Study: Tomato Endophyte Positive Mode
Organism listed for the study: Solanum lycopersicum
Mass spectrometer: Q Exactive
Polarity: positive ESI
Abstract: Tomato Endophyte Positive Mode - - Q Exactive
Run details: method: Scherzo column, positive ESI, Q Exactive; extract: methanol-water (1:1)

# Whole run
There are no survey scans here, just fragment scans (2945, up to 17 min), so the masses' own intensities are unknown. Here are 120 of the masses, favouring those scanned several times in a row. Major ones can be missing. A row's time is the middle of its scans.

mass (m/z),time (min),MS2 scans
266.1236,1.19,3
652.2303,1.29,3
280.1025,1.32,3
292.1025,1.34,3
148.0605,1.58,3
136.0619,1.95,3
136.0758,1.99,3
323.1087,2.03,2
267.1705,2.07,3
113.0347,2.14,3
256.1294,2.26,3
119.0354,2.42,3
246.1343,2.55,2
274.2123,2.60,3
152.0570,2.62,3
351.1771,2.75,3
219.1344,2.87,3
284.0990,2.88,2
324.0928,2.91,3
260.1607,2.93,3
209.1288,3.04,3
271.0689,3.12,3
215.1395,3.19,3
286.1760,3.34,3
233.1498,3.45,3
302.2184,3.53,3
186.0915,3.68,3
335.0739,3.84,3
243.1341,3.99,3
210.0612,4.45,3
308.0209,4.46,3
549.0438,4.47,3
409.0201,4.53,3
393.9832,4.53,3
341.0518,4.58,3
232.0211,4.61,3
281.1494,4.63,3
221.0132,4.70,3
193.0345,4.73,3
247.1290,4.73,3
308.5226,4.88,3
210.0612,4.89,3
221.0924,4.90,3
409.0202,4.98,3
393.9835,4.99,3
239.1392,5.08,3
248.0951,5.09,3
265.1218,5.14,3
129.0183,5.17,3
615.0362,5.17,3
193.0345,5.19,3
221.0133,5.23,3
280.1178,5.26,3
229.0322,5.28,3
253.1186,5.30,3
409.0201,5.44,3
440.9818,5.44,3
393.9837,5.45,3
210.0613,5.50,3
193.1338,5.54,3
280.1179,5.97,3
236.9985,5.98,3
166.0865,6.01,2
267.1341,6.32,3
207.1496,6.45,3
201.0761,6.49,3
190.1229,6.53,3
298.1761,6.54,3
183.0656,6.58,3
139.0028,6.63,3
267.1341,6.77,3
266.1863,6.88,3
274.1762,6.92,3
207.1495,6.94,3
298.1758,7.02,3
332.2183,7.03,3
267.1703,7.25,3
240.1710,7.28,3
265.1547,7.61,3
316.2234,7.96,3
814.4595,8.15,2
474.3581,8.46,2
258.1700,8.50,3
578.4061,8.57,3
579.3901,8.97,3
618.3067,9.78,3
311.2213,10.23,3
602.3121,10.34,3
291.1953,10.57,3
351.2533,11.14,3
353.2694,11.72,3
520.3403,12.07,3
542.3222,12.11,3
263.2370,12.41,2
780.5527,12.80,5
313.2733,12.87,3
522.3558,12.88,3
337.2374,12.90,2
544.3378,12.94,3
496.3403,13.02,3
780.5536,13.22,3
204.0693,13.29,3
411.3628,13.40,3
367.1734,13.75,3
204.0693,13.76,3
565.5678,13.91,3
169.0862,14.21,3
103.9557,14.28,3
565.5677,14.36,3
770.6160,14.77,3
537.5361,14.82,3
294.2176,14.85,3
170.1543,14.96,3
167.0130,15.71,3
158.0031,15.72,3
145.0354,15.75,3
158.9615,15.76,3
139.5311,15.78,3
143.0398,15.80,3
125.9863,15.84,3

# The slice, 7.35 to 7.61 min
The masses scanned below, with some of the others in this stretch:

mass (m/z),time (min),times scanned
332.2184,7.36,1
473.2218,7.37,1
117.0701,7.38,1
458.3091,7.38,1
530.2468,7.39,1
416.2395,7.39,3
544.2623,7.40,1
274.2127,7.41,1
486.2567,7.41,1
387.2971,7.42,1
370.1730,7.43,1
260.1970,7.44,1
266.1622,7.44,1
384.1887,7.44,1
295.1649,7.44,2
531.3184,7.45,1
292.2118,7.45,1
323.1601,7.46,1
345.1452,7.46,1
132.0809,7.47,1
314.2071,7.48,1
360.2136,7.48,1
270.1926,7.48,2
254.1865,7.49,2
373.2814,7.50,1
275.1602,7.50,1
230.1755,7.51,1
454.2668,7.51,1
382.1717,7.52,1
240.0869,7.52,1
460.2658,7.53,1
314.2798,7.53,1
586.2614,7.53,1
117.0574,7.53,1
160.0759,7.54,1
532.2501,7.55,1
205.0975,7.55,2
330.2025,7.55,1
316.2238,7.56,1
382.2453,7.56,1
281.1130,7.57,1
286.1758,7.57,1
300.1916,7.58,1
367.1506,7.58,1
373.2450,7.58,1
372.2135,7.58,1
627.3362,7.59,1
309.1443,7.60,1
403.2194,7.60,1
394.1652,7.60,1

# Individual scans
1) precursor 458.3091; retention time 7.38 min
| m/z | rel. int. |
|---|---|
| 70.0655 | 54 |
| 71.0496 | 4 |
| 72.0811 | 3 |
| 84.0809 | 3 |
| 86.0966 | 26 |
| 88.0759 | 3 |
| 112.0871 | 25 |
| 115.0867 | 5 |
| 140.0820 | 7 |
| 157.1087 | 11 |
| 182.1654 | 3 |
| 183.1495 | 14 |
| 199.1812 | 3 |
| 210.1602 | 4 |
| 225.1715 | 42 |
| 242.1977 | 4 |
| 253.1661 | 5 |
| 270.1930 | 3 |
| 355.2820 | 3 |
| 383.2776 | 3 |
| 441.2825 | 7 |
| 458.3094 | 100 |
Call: Likely formula C20H39N7O5 ([M+H]+, ion C20H40N7O5+).
Assigned peaks:
m/z 458.3094 C20H40N7O5+ precursor
m/z 441.2825 C20H37N6O5+ (NH3 lost)
m/z 383.2776 C18H35N6O3+ (C2H5NO2 lost)
m/z 355.2820 C17H35N6O2+
m/z 270.1930 C12H24N5O2+
m/z 253.1661 C12H21N4O2+
m/z 242.1977 C11H24N5O+
m/z 225.1715 C11H21N4O+
m/z 210.1602 C11H20N3O+
m/z 199.1812 C11H23N2O+
m/z 183.1495 C10H19N2O+
m/z 182.1654 C10H20N3+
m/z 157.1087 C6H13N4O+
m/z 140.0820 C6H10N3O+
m/z 115.0867 C5H11N2O+
m/z 112.0871 C5H10N3+
m/z 88.0759 C4H10NO+
m/z 86.0966 C5H12N+
m/z 84.0809 C5H10N+
m/z 72.0811 C4H10N+
m/z 71.0496 C4H7O+
m/z 70.0655 C4H8N+

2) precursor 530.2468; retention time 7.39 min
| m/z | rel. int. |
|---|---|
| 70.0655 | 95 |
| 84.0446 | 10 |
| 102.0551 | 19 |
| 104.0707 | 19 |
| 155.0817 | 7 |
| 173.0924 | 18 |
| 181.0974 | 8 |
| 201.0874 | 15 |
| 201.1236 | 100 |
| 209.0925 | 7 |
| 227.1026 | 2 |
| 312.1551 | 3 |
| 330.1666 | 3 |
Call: Likely formula C22H35N5O10 ([M+H]+, ion C22H36N5O10+).
Assigned peaks:
m/z 209.0925 C10H13N2O3+
m/z 201.1236 C9H17N2O3+
m/z 201.0874 C8H13N2O4+
m/z 181.0974 C9H13N2O2+
m/z 173.0924 C7H13N2O3+
m/z 155.0817 C7H11N2O2+
m/z 104.0707 C4H10NO2+
m/z 102.0551 C4H8NO2+
m/z 84.0446 C4H6NO+
m/z 70.0655 C4H8N+

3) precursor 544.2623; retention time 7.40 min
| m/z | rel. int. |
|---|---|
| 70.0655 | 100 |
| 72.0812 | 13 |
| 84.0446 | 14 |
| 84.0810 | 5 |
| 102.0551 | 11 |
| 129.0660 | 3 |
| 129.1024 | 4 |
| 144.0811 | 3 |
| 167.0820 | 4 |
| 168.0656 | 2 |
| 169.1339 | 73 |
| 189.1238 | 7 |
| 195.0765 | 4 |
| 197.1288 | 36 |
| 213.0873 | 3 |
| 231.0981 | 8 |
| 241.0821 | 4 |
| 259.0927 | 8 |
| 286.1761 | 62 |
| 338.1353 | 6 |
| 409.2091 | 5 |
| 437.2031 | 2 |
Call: Likely formula C23H37N5O10 ([M+H]+, ion C23H38N5O10+). Likely class: Polypeptides.
Assigned peaks:
m/z 338.1353 C15H20N3O6+
m/z 286.1761 C13H24N3O4+
m/z 259.0927 C10H15N2O6+
m/z 241.0821 C10H13N2O5+
m/z 231.0981 C9H15N2O5+
m/z 197.1288 C10H17N2O2+
m/z 195.0765 C9H11N2O3+
m/z 189.1238 C8H17N2O3+
m/z 169.1339 C9H17N2O+
m/z 102.0551 C4H8NO2+
m/z 84.0810 C5H10N+
m/z 84.0446 C4H6NO+
m/z 72.0812 C4H10N+
m/z 70.0655 C4H8N+
Candidates for C23H37N5O10 [M+H]+, with the chance of each:
12% CC(NC(=O)C(NC(=O)C1CCCN1C(=O)C(CCC(=O)O)NC(=O)C(N)CCC(=O)O)C(C)C)C(=O)O (in silico)
88% other

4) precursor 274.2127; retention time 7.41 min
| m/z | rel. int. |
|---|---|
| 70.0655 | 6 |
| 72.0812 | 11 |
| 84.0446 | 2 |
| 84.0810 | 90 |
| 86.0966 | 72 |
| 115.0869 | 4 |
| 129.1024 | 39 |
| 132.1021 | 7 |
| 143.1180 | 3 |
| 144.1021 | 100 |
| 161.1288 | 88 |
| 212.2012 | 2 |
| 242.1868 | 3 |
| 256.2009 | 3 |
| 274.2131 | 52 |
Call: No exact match. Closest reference: isoleucyl-lysine, CCC(C)C(N)C(=O)NC(CCCCN)C(=O)O ([M+H]+ 260.1969), shifted by +14.0157 (+CH2). Ion C13H28N3O3+, neutral C13H27N3O3. Suggests one more CH2 (methylated form or homolog). Treat the relationship as a lead only.
Assigned peaks:
m/z 274.2131 C13H28N3O3+ precursor
m/z 242.1868 C12H24N3O2+ (CH4O lost)
m/z 161.1288 C7H17N2O2+
m/z 144.1021 C7H14NO2+
m/z 143.1180 C7H15N2O+
m/z 132.1021 C6H14NO2+
m/z 129.1024 C6H13N2O+
m/z 115.0869 C5H11N2O+
m/z 86.0966 C5H12N+
m/z 84.0810 C5H10N+
m/z 84.0446 C4H6NO+
m/z 72.0812 C4H10N+
m/z 70.0655 C4H8N+

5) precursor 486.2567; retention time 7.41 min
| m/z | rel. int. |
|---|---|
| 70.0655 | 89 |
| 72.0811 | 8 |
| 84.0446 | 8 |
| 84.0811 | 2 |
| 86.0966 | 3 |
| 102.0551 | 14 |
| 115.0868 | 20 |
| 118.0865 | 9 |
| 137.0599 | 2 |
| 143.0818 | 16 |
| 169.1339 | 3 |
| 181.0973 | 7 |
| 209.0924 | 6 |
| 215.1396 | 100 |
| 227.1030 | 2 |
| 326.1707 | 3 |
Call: Likely formula C21H35N5O8 ([M+H]+, ion C21H36N5O8+). Likely class: Polypeptides.
Assigned peaks:
m/z 215.1396 C10H19N2O3+
m/z 209.0924 C10H13N2O3+
m/z 181.0973 C9H13N2O2+
m/z 143.0818 C6H11N2O2+
m/z 118.0865 C5H12NO2+
m/z 115.0868 C5H11N2O+
m/z 102.0551 C4H8NO2+
m/z 84.0446 C4H6NO+
m/z 72.0811 C4H10N+
m/z 70.0655 C4H8N+
Candidates for C21H35N5O8 [M+H]+, with the chance of each:
17% CC(N)C(=O)NC(C)C(=O)NC(CCC(=O)O)C(=O)N1CCCC1C(=O)NC(C(=O)O)C(C)C (in silico)
83% other

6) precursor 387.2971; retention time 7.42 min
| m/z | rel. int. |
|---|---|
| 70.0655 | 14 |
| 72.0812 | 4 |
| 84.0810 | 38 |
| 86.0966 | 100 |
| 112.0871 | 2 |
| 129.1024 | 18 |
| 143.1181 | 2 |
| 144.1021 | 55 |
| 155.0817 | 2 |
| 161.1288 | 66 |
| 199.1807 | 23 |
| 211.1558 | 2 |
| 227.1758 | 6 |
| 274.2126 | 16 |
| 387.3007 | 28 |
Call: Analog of isoleucylisoleucyllysine (CCC(C)C(N)C(=O)NC(C(=O)NC(CCCCN)C(=O)O)C(C)CC); mass difference +14.0157, +CH2. So [M+H]+ of C19H38N4O4. Suggests one more CH2 (methylated form or homolog).
Assigned peaks:
m/z 387.3007 C19H39N4O4+ precursor
m/z 274.2126 C13H28N3O3+
m/z 227.1758 C12H23N2O2+
m/z 199.1807 C11H23N2O+
m/z 161.1288 C7H17N2O2+
m/z 144.1021 C7H14NO2+
m/z 143.1181 C7H15N2O+
m/z 129.1024 C6H13N2O+
m/z 86.0966 C5H12N+
m/z 84.0810 C5H10N+
m/z 72.0812 C4H10N+
m/z 70.0655 C4H8N+

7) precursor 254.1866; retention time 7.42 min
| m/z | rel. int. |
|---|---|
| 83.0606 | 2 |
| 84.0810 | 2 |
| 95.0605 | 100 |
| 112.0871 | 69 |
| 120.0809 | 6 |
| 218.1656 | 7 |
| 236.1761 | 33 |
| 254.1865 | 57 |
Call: The ion is C13H24N3O2+.
Assigned peaks:
m/z 254.1865 C13H24N3O2+ precursor
m/z 236.1761 C13H22N3O+ (H2O lost)
m/z 218.1656 C13H20N3+ (2 H2O lost)
m/z 120.0809 C8H10N+
m/z 112.0871 C5H10N3+
m/z 95.0605 C5H7N2+

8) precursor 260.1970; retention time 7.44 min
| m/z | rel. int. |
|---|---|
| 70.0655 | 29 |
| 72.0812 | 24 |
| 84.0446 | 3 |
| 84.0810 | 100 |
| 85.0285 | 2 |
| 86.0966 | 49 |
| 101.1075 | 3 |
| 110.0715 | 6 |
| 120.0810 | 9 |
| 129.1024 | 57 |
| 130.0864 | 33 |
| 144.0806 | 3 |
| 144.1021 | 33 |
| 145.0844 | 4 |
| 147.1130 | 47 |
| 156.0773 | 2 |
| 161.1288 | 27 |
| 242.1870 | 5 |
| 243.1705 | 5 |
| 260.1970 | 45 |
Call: Likely formula C12H25N3O3 ([M+H]+, ion C12H26N3O3+).
Assigned peaks:
m/z 260.1970 C12H26N3O3+ precursor
m/z 243.1705 C12H23N2O3+ (NH3 lost)
m/z 242.1870 C12H24N3O2+ (H2O lost)
m/z 161.1288 C7H17N2O2+ (C5H9NO lost)
m/z 147.1130 C6H15N2O2+
m/z 144.1021 C7H14NO2+
m/z 130.0864 C6H12NO2+
m/z 129.1024 C6H13N2O+
m/z 120.0810 C8H10N+
m/z 110.0715 C5H8N3+
m/z 86.0966 C5H12N+
m/z 84.0810 C5H10N+
m/z 72.0812 C4H10N+
m/z 70.0655 C4H8N+
Candidates for C12H25N3O3 [M+H]+, with the chance of each:
20% isoleucyl-lysine, CCC(C)C(N)C(=O)NC(CCCCN)C(=O)O
12% leucyllysine, CC(C)CC(N)C(=O)NC(CCCCN)C(=O)O
68% other

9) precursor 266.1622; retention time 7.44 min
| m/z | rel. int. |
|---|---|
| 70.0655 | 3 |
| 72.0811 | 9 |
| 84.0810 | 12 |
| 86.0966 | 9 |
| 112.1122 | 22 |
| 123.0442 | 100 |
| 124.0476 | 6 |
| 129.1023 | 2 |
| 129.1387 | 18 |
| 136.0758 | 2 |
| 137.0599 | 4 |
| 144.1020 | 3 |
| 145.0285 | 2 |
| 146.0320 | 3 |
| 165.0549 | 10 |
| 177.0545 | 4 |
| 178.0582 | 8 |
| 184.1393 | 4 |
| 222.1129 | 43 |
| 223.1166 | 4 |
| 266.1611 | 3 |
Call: By mass alone: 129.1387 C7H17N2+, 112.1122 C7H14N+, 86.0966 C5H12N+, 84.0810 C5H10N+, 72.0811 C4H10N+.

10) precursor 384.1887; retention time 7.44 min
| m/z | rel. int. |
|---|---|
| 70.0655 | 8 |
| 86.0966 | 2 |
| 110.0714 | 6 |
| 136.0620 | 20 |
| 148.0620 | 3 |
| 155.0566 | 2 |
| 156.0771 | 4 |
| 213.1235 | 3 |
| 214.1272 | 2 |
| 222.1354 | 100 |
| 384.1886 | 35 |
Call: Likely formula C16H25N5O6 ([M+H]+, ion C16H26N5O6+).
Assigned peaks:
m/z 384.1886 C16H26N5O6+ precursor
m/z 222.1354 C10H16N5O+
m/z 156.0771 C6H10N3O2+
m/z 136.0620 C5H6N5+
m/z 110.0714 C5H8N3+
m/z 70.0655 C4H8N+
Candidates for C16H25N5O6 [M+H]+, with the chance of each:
22% Dihydrozeatin O-Glucoside, CC(CCNc1ncnc2[nH]cnc12)COC1OC(CO)C(O)C(O)C1O
20% Dihydrozeatin-9-glucoside, CC(CO)CCNc1ncnc2c1ncn2C1OC(CO)C(O)C(O)C1O
19% dihydrozeatin-7-N-glucose, CC(CO)CCNc1ncnc2ncn(C3OC(CO)C(O)C(O)C3O)c12
39% other

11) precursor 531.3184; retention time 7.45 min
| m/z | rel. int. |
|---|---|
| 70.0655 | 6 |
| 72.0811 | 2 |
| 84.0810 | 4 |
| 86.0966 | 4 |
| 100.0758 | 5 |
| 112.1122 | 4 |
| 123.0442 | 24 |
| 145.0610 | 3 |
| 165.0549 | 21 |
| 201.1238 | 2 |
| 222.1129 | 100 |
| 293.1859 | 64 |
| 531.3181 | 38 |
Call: Neutral formula C28H42N4O6 ([M+H]+); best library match Kukoamine A, SMILES O=C(CCc1ccc(O)c(O)c1)NCCCNCCCCNCCCNC(=O)CCc1ccc(O)c(O)c1. The spectrum does not separate it from Kukoamine B (NCCCN(CCCCNCCCNC(=O)CCc1ccc(O)c(O)c1)C(=O)CCc1ccc(O)c(O)c1).
Assigned peaks:
m/z 531.3181 C28H43N4O6+ precursor
m/z 293.1859 C16H25N2O3+
m/z 222.1129 C12H16NO3+
m/z 165.0549 C9H9O3+
m/z 123.0442 C7H7O2+
m/z 112.1122 C7H14N+
m/z 100.0758 C5H10NO+
m/z 84.0810 C5H10N+
m/z 72.0811 C4H10N+

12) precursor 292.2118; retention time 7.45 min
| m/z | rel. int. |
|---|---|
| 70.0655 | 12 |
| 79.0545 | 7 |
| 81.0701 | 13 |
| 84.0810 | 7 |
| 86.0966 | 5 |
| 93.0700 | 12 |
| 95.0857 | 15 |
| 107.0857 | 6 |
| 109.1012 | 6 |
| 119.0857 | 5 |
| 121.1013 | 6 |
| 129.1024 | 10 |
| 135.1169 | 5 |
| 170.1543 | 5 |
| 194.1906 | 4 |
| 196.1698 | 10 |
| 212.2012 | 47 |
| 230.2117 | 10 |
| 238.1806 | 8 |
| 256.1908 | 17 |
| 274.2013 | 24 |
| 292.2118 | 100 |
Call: Best ion formula, uncertain: C14H30NO5+. This ion alone may not settle the call.
Assigned peaks:
m/z 292.2118 C14H30NO5+ precursor
m/z 274.2013 C14H28NO4+ (H2O lost)
m/z 256.1908 C14H26NO3+ (2 H2O lost)
m/z 238.1806 C14H24NO2+ (3 H2O lost)
m/z 230.2117 C13H28NO2+ (CH2O3 lost)
m/z 212.2012 C13H26NO+ (CH4O4 lost)
m/z 196.1698 C12H22NO+
m/z 194.1906 C13H24N+
m/z 170.1543 C10H20NO+
m/z 135.1169 C10H15+
m/z 121.1013 C9H13+
m/z 119.0857 C9H11+
m/z 109.1012 C8H13+
m/z 107.0857 C8H11+
m/z 95.0857 C7H11+
m/z 93.0700 C7H9+
m/z 86.0966 C5H12N+
m/z 84.0810 C5H10N+
m/z 81.0701 C6H9+
m/z 79.0545 C6H7+
m/z 70.0655 C4H8N+

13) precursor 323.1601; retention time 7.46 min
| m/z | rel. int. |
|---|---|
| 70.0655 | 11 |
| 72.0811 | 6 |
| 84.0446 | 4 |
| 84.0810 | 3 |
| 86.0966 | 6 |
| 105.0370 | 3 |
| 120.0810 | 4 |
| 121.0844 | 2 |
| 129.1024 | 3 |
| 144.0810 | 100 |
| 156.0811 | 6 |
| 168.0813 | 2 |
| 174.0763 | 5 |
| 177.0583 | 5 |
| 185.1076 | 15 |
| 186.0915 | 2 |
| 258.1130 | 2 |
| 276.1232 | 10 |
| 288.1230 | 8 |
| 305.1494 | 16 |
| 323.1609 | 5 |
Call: Likely formula C16H22N2O5 ([M+H]+, ion C16H23N2O5+).
Assigned peaks:
m/z 323.1609 C16H23N2O5+ precursor
m/z 305.1494 C16H21N2O4+ (H2O lost)
m/z 288.1230 C16H18NO4+ (H2O + NH3 lost)
m/z 276.1232 C15H18NO4+ (CH5NO lost)
m/z 185.1076 C12H13N2+
m/z 174.0763 C7H12NO4+
m/z 156.0811 C11H10N+
m/z 144.0810 C10H10N+
m/z 86.0966 C5H12N+
m/z 72.0811 C4H10N+
m/z 70.0655 C4H8N+

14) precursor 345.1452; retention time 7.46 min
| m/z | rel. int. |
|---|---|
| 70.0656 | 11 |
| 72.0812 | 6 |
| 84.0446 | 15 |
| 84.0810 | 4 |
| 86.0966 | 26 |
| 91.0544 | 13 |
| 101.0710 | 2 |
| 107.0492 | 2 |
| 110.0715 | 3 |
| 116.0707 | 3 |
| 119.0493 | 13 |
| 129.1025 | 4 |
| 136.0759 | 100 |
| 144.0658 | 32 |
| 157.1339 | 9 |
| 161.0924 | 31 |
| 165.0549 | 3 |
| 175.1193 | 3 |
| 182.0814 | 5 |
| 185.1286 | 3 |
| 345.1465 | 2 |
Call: [M+H]+ of C18H20N2O5; probably Tyr-Tyr, NC(Cc1ccc(O)cc1)C(=O)NC(Cc1ccc(O)cc1)C(=O)O or a near isomer.
Assigned peaks:
m/z 345.1465 C18H21N2O5+ precursor
m/z 182.0814 C9H12NO3+
m/z 161.0924 C6H13N2O3+
m/z 144.0658 C6H10NO3+
m/z 136.0759 C8H10NO+
m/z 119.0493 C8H7O+
m/z 91.0544 C7H7+
m/z 86.0966 C5H12N+
m/z 84.0446 C4H6NO+
m/z 72.0812 C4H10N+
m/z 70.0656 C4H8N+

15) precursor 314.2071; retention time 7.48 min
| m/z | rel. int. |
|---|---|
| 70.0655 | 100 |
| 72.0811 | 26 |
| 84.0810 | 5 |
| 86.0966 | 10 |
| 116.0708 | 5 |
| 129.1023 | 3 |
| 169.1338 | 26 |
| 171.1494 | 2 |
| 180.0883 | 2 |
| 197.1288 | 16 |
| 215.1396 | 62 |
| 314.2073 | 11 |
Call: Likely formula C15H27N3O4 ([M+H]+, ion C15H28N3O4+).
Assigned peaks:
m/z 314.2073 C15H28N3O4+ precursor
m/z 215.1396 C10H19N2O3+ (C5H9NO lost)
m/z 197.1288 C10H17N2O2+
m/z 169.1338 C9H17N2O+
m/z 116.0708 C5H10NO2+
m/z 86.0966 C5H12N+
m/z 84.0810 C5H10N+
m/z 72.0811 C4H10N+
m/z 70.0655 C4H8N+
Candidates for C15H27N3O4 [M+H]+, with the chance of each:
22% Val-Pro-Val, CC(C)C(N)C(=O)N1CCCC1C(=O)NC(C(=O)O)C(C)C
8% Pro-Val-Val, CC(C)C(NC(=O)C(NC(=O)C1CCCN1)C(C)C)C(=O)O
6% Val-Val-Pro, CC(C)C(N)C(=O)NC(C(=O)N1CCCC1C(=O)O)C(C)C
64% other

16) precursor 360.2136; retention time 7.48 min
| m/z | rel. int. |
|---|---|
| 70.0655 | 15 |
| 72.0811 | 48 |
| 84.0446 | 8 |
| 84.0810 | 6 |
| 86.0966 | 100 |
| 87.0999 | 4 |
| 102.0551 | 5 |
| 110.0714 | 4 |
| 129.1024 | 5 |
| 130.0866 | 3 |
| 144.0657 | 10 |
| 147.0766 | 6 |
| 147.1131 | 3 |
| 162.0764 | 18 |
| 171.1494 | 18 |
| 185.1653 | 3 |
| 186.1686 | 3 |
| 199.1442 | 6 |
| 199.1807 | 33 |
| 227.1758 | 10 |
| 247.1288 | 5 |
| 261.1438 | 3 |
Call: [M+H]+ of C16H29N3O6; a weak lead is Leu-Val-Glu, CC(C)CC(N)C(=O)NC(C(=O)NC(CCC(=O)O)C(=O)O)C(C)C or something close to it.
Assigned peaks:
m/z 247.1288 C10H19N2O5+
m/z 227.1758 C12H23N2O2+
m/z 199.1807 C11H23N2O+
m/z 199.1442 C10H19N2O2+
m/z 171.1494 C9H19N2O+
m/z 162.0764 C6H12NO4+
m/z 147.0766 C5H11N2O3+
m/z 144.0657 C6H10NO3+
m/z 129.1024 C6H13N2O+
m/z 110.0714 C5H8N3+
m/z 102.0551 C4H8NO2+
m/z 86.0966 C5H12N+
m/z 84.0810 C5H10N+
m/z 84.0446 C4H6NO+
m/z 72.0811 C4H10N+
m/z 70.0655 C4H8N+

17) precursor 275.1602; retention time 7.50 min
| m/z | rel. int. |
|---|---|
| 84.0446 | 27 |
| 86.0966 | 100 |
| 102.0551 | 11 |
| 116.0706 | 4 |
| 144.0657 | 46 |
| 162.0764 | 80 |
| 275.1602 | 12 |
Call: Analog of Leu-Glu (CC(C)CC(N)C(=O)NC(CCC(=O)O)C(=O)O); mass difference +14.0157, +CH2. That gives C12H22N2O5 ([M+H]+). Suggests one more CH2 (methylated form or homolog). Treat the relationship as a lead only.
Assigned peaks:
m/z 275.1602 C12H23N2O5+ precursor
m/z 162.0764 C6H12NO4+
m/z 144.0657 C6H10NO3+
m/z 116.0706 C5H10NO2+
m/z 102.0551 C4H8NO2+
m/z 86.0966 C5H12N+
m/z 84.0446 C4H6NO+

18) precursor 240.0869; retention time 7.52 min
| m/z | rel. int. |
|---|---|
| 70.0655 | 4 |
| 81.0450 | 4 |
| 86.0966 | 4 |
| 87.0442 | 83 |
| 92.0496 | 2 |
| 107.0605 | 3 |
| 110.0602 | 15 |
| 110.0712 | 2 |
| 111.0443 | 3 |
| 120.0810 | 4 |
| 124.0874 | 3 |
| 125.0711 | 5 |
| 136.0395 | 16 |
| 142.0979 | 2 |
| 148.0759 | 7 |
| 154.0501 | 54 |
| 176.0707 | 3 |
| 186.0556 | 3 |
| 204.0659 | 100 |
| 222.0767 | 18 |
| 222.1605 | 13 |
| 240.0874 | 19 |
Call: Likely formula C11H13NO5 ([M+H]+, ion C11H14NO5+).
Assigned peaks:
m/z 240.0874 C11H14NO5+ precursor
m/z 222.0767 C11H12NO4+ (H2O lost)
m/z 204.0659 C11H10NO3+ (2 H2O lost)
m/z 154.0501 C7H8NO3+ (C4H6O2 lost)
m/z 148.0759 C9H10NO+ (C2H4O4 lost)
m/z 136.0395 C7H6NO2+
m/z 110.0602 C6H8NO+
m/z 87.0442 C4H7O2+
Candidates for C11H13NO5 [M+H]+, with the chance of each:
13% O=C(O)CCCNc1cc(C(=O)O)ccc1O (in silico)
4% Nc1ccc(C(=O)O)cc1OCCCC(=O)O (in silico)
83% other

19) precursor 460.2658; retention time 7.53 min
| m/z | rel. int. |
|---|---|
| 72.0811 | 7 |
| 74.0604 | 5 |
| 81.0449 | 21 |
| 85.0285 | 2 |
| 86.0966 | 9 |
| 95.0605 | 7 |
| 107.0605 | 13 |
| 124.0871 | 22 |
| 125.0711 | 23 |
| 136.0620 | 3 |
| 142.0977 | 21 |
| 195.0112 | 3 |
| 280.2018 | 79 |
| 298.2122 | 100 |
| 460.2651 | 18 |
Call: Likely formula C21H37N3O8 ([M+H]+, ion C21H38N3O8+).
Assigned peaks:
m/z 460.2651 C21H38N3O8+ precursor
m/z 298.2122 C15H28N3O3+
m/z 280.2018 C15H26N3O2+
m/z 142.0977 C6H12N3O+
m/z 125.0711 C6H9N2O+
m/z 124.0871 C6H10N3+
m/z 107.0605 C6H7N2+
m/z 95.0605 C5H7N2+
m/z 86.0966 C5H12N+
m/z 81.0449 C4H5N2+
m/z 74.0604 C3H8NO+
m/z 72.0811 C4H10N+

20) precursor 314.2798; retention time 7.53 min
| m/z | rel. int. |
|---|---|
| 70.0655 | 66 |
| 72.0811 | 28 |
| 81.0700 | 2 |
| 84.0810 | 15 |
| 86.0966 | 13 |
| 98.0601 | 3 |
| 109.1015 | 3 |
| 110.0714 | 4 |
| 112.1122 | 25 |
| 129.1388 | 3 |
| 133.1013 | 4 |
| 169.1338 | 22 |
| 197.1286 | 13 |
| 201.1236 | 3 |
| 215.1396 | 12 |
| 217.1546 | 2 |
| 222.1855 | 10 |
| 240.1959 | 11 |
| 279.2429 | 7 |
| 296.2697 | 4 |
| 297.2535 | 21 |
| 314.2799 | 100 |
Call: Likely formula C17H35N3O2 ([M+H]+, ion C17H36N3O2+).
Assigned peaks:
m/z 314.2799 C17H36N3O2+ precursor
m/z 297.2535 C17H33N2O2+ (NH3 lost)
m/z 296.2697 C17H34N3O+ (H2O lost)
m/z 279.2429 C17H31N2O+ (H2O + NH3 lost)
m/z 240.1959 C14H26NO2+ (C3H10N2 lost)
m/z 222.1855 C14H24NO+
m/z 169.1338 C9H17N2O+
m/z 133.1013 C10H13+
m/z 129.1388 C7H17N2+
m/z 112.1122 C7H14N+
m/z 110.0714 C5H8N3+
m/z 109.1015 C8H13+
m/z 98.0601 C5H8NO+
m/z 86.0966 C5H12N+
m/z 84.0810 C5H10N+
m/z 72.0811 C4H10N+
m/z 70.0655 C4H8N+

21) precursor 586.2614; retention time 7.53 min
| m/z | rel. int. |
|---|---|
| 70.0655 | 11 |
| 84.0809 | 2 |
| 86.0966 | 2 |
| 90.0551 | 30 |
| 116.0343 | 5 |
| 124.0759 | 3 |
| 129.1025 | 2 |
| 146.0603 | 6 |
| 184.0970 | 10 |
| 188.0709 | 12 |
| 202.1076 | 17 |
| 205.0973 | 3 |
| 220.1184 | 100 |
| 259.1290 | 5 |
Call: By mass alone: 90.0551 C3H8NO2+, 70.0655 C4H8N+. Tentative formulas, best first: C26H40N3O12+, score 0.12.

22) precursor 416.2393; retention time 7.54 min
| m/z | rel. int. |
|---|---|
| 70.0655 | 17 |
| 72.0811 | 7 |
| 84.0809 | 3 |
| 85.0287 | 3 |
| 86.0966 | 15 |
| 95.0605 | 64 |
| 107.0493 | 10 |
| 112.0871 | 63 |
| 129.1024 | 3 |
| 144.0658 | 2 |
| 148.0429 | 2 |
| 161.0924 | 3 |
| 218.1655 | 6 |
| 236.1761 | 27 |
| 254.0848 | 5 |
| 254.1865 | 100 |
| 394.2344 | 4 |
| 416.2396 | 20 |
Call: Likely formula C19H33N3O7 ([M+H]+, ion C19H34N3O7+). Likely class: Fatty Acyls.
Assigned peaks:
m/z 416.2396 C19H34N3O7+ precursor
m/z 254.1865 C13H24N3O2+
m/z 236.1761 C13H22N3O+
m/z 218.1655 C13H20N3+
m/z 112.0871 C5H10N3+
m/z 107.0493 C7H7O+
m/z 95.0605 C5H7N2+
m/z 86.0966 C5H12N+
m/z 72.0811 C4H10N+
m/z 70.0655 C4H8N+
Candidates for C19H33N3O7 [M+H]+, with the chance of each:
6% O=C(CCCCCCCOC1OC(CO)C(O)C(O)C1O)NCCc1cnc[nH]1 (in silico)
6% CC(CCCCCC(=O)NCCc1cnc[nH]1)OC1OC(CO)C(O)C(O)C1O (in silico)
4% CCCCCC(CC(=O)NCCc1cnc[nH]1)OC1OC(CO)C(O)C(O)C1O (in silico)
84% other

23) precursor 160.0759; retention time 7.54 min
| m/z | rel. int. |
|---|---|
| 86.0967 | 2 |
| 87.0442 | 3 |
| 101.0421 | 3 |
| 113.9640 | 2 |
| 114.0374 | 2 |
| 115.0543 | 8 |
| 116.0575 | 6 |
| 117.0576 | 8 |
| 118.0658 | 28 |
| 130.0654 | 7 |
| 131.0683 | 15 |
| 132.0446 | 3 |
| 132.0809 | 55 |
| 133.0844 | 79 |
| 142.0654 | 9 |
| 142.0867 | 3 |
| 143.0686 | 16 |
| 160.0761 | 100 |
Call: Likely formula C10H9NO ([M+H]+, ion C10H10NO+).

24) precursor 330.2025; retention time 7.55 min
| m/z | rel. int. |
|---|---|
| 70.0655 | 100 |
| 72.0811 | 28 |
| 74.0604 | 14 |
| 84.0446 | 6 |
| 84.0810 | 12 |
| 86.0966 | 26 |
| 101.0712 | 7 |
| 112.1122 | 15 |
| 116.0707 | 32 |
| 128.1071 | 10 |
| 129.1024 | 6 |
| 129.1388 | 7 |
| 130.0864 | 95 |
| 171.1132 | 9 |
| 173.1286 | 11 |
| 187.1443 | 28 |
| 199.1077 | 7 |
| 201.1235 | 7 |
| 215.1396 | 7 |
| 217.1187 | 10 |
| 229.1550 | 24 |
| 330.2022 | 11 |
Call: Likely formula C15H27N3O5 ([M+H]+, ion C15H28N3O5+).
Assigned peaks:
m/z 330.2022 C15H28N3O5+ precursor
m/z 229.1550 C11H21N2O3+
m/z 217.1187 C9H17N2O4+
m/z 215.1396 C10H19N2O3+
m/z 201.1235 C9H17N2O3+
m/z 199.1077 C9H15N2O3+
m/z 187.1443 C9H19N2O2+
m/z 173.1286 C8H17N2O2+
m/z 171.1132 C8H15N2O2+
m/z 130.0864 C6H12NO2+
m/z 129.1388 C7H17N2+
m/z 129.1024 C6H13N2O+
m/z 128.1071 C7H14NO+
m/z 116.0707 C5H10NO2+
m/z 112.1122 C7H14N+
m/z 101.0712 C4H9N2O+
m/z 86.0966 C5H12N+
m/z 84.0810 C5H10N+
m/z 84.0446 C4H6NO+
m/z 74.0604 C3H8NO+
m/z 72.0811 C4H10N+
m/z 70.0655 C4H8N+

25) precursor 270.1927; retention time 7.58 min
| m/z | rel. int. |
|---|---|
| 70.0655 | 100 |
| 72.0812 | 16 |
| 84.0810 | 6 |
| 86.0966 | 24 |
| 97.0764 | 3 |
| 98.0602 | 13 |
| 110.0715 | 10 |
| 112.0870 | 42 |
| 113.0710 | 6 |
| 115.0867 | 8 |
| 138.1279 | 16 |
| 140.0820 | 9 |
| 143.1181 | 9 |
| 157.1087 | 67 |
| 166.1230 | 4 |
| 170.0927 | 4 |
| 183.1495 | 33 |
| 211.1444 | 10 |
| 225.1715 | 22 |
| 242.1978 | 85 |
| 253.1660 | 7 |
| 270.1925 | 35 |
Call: Best ion formula, uncertain: C12H24N5O2+. Likely class: Carboxylic acids and derivatives.
Assigned peaks:
m/z 270.1925 C12H24N5O2+ precursor
m/z 253.1660 C12H21N4O2+ (NH3 lost)
m/z 242.1978 C11H24N5O+ (CO lost)
m/z 225.1715 C11H21N4O+ (CH3NO lost)
m/z 211.1444 C11H19N2O2+ (CH5N3 lost)
m/z 183.1495 C10H19N2O+ (C2H5N3O lost)
m/z 170.0927 C7H12N3O2+
m/z 157.1087 C6H13N4O+
m/z 143.1181 C7H15N2O+
m/z 140.0820 C6H10N3O+
m/z 138.1279 C9H16N+
m/z 115.0867 C5H11N2O+
m/z 113.0710 C5H9N2O+
m/z 112.0870 C5H10N3+
m/z 110.0715 C5H8N3+
m/z 98.0602 C5H8NO+
m/z 86.0966 C5H12N+
m/z 84.0810 C5H10N+
m/z 72.0812 C4H10N+
m/z 70.0655 C4H8N+

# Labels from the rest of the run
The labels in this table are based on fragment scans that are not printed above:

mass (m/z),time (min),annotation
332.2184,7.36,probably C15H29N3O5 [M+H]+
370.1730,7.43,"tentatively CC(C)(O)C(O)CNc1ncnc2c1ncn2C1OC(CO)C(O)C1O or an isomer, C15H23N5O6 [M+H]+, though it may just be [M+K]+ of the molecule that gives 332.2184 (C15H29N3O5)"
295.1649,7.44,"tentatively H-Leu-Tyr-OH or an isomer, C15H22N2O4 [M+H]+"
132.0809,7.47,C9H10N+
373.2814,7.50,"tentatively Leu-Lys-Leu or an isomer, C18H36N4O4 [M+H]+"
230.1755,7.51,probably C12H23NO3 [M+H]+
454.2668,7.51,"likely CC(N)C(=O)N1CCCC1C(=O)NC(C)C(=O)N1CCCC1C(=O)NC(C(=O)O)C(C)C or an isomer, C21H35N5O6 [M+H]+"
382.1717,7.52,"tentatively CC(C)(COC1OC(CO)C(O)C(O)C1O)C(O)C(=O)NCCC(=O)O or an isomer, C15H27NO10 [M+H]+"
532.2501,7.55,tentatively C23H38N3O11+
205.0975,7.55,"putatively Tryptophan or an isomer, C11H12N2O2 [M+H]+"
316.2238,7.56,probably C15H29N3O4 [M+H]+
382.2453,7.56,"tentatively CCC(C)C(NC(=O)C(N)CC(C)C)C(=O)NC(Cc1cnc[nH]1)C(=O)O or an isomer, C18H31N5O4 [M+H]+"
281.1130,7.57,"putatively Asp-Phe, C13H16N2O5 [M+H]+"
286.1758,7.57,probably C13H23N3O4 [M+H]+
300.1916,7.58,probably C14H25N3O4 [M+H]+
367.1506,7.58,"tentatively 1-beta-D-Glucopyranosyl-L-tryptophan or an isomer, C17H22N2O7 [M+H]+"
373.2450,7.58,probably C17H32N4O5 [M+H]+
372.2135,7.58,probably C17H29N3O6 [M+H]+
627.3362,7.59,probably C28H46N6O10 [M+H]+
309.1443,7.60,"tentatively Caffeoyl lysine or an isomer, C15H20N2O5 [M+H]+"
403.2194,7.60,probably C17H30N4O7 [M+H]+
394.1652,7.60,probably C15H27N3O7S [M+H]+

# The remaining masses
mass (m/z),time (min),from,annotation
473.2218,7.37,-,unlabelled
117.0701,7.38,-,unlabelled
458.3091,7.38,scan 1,probably C20H39N7O5 [M+H]+
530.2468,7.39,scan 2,probably C22H35N5O10 [M+H]+
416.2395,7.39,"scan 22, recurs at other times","probably C19H33N3O7 [M+H]+ (perhaps background, or a peak's tail)"
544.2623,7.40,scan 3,probably C23H37N5O10 [M+H]+
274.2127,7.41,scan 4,probably C13H27N3O3 [M+H]+
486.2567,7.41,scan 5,probably C21H35N5O8 [M+H]+
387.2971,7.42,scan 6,probably C19H38N4O4 [M+H]+
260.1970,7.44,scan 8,probably C12H25N3O3 [M+H]+
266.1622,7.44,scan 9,unlabelled
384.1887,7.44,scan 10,probably C16H25N5O6 [M+H]+
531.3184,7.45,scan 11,"putatively Kukoamine A or an isomer, C28H42N4O6 [M+H]+"
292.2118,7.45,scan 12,tentatively C14H30NO5+
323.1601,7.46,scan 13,probably C16H22N2O5 [M+H]+
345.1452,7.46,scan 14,"likely Tyr-Tyr or an isomer, C18H20N2O5 [M+H]+"
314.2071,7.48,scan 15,probably C15H27N3O4 [M+H]+
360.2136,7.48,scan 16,"tentatively Leu-Val-Glu or an isomer, C16H29N3O6 [M+H]+"
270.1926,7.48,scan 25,tentatively C12H24N5O2+
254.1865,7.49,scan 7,C13H24N3O2+
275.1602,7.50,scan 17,probably C12H22N2O5 [M+H]+
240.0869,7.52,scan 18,probably C11H13NO5 [M+H]+
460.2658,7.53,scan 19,probably C21H37N3O8 [M+H]+
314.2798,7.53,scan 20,probably C17H35N3O2 [M+H]+
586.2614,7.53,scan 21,unlabelled
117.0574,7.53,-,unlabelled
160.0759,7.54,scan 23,probably C10H9NO [M+H]+
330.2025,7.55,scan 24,probably C15H27N3O5 [M+H]+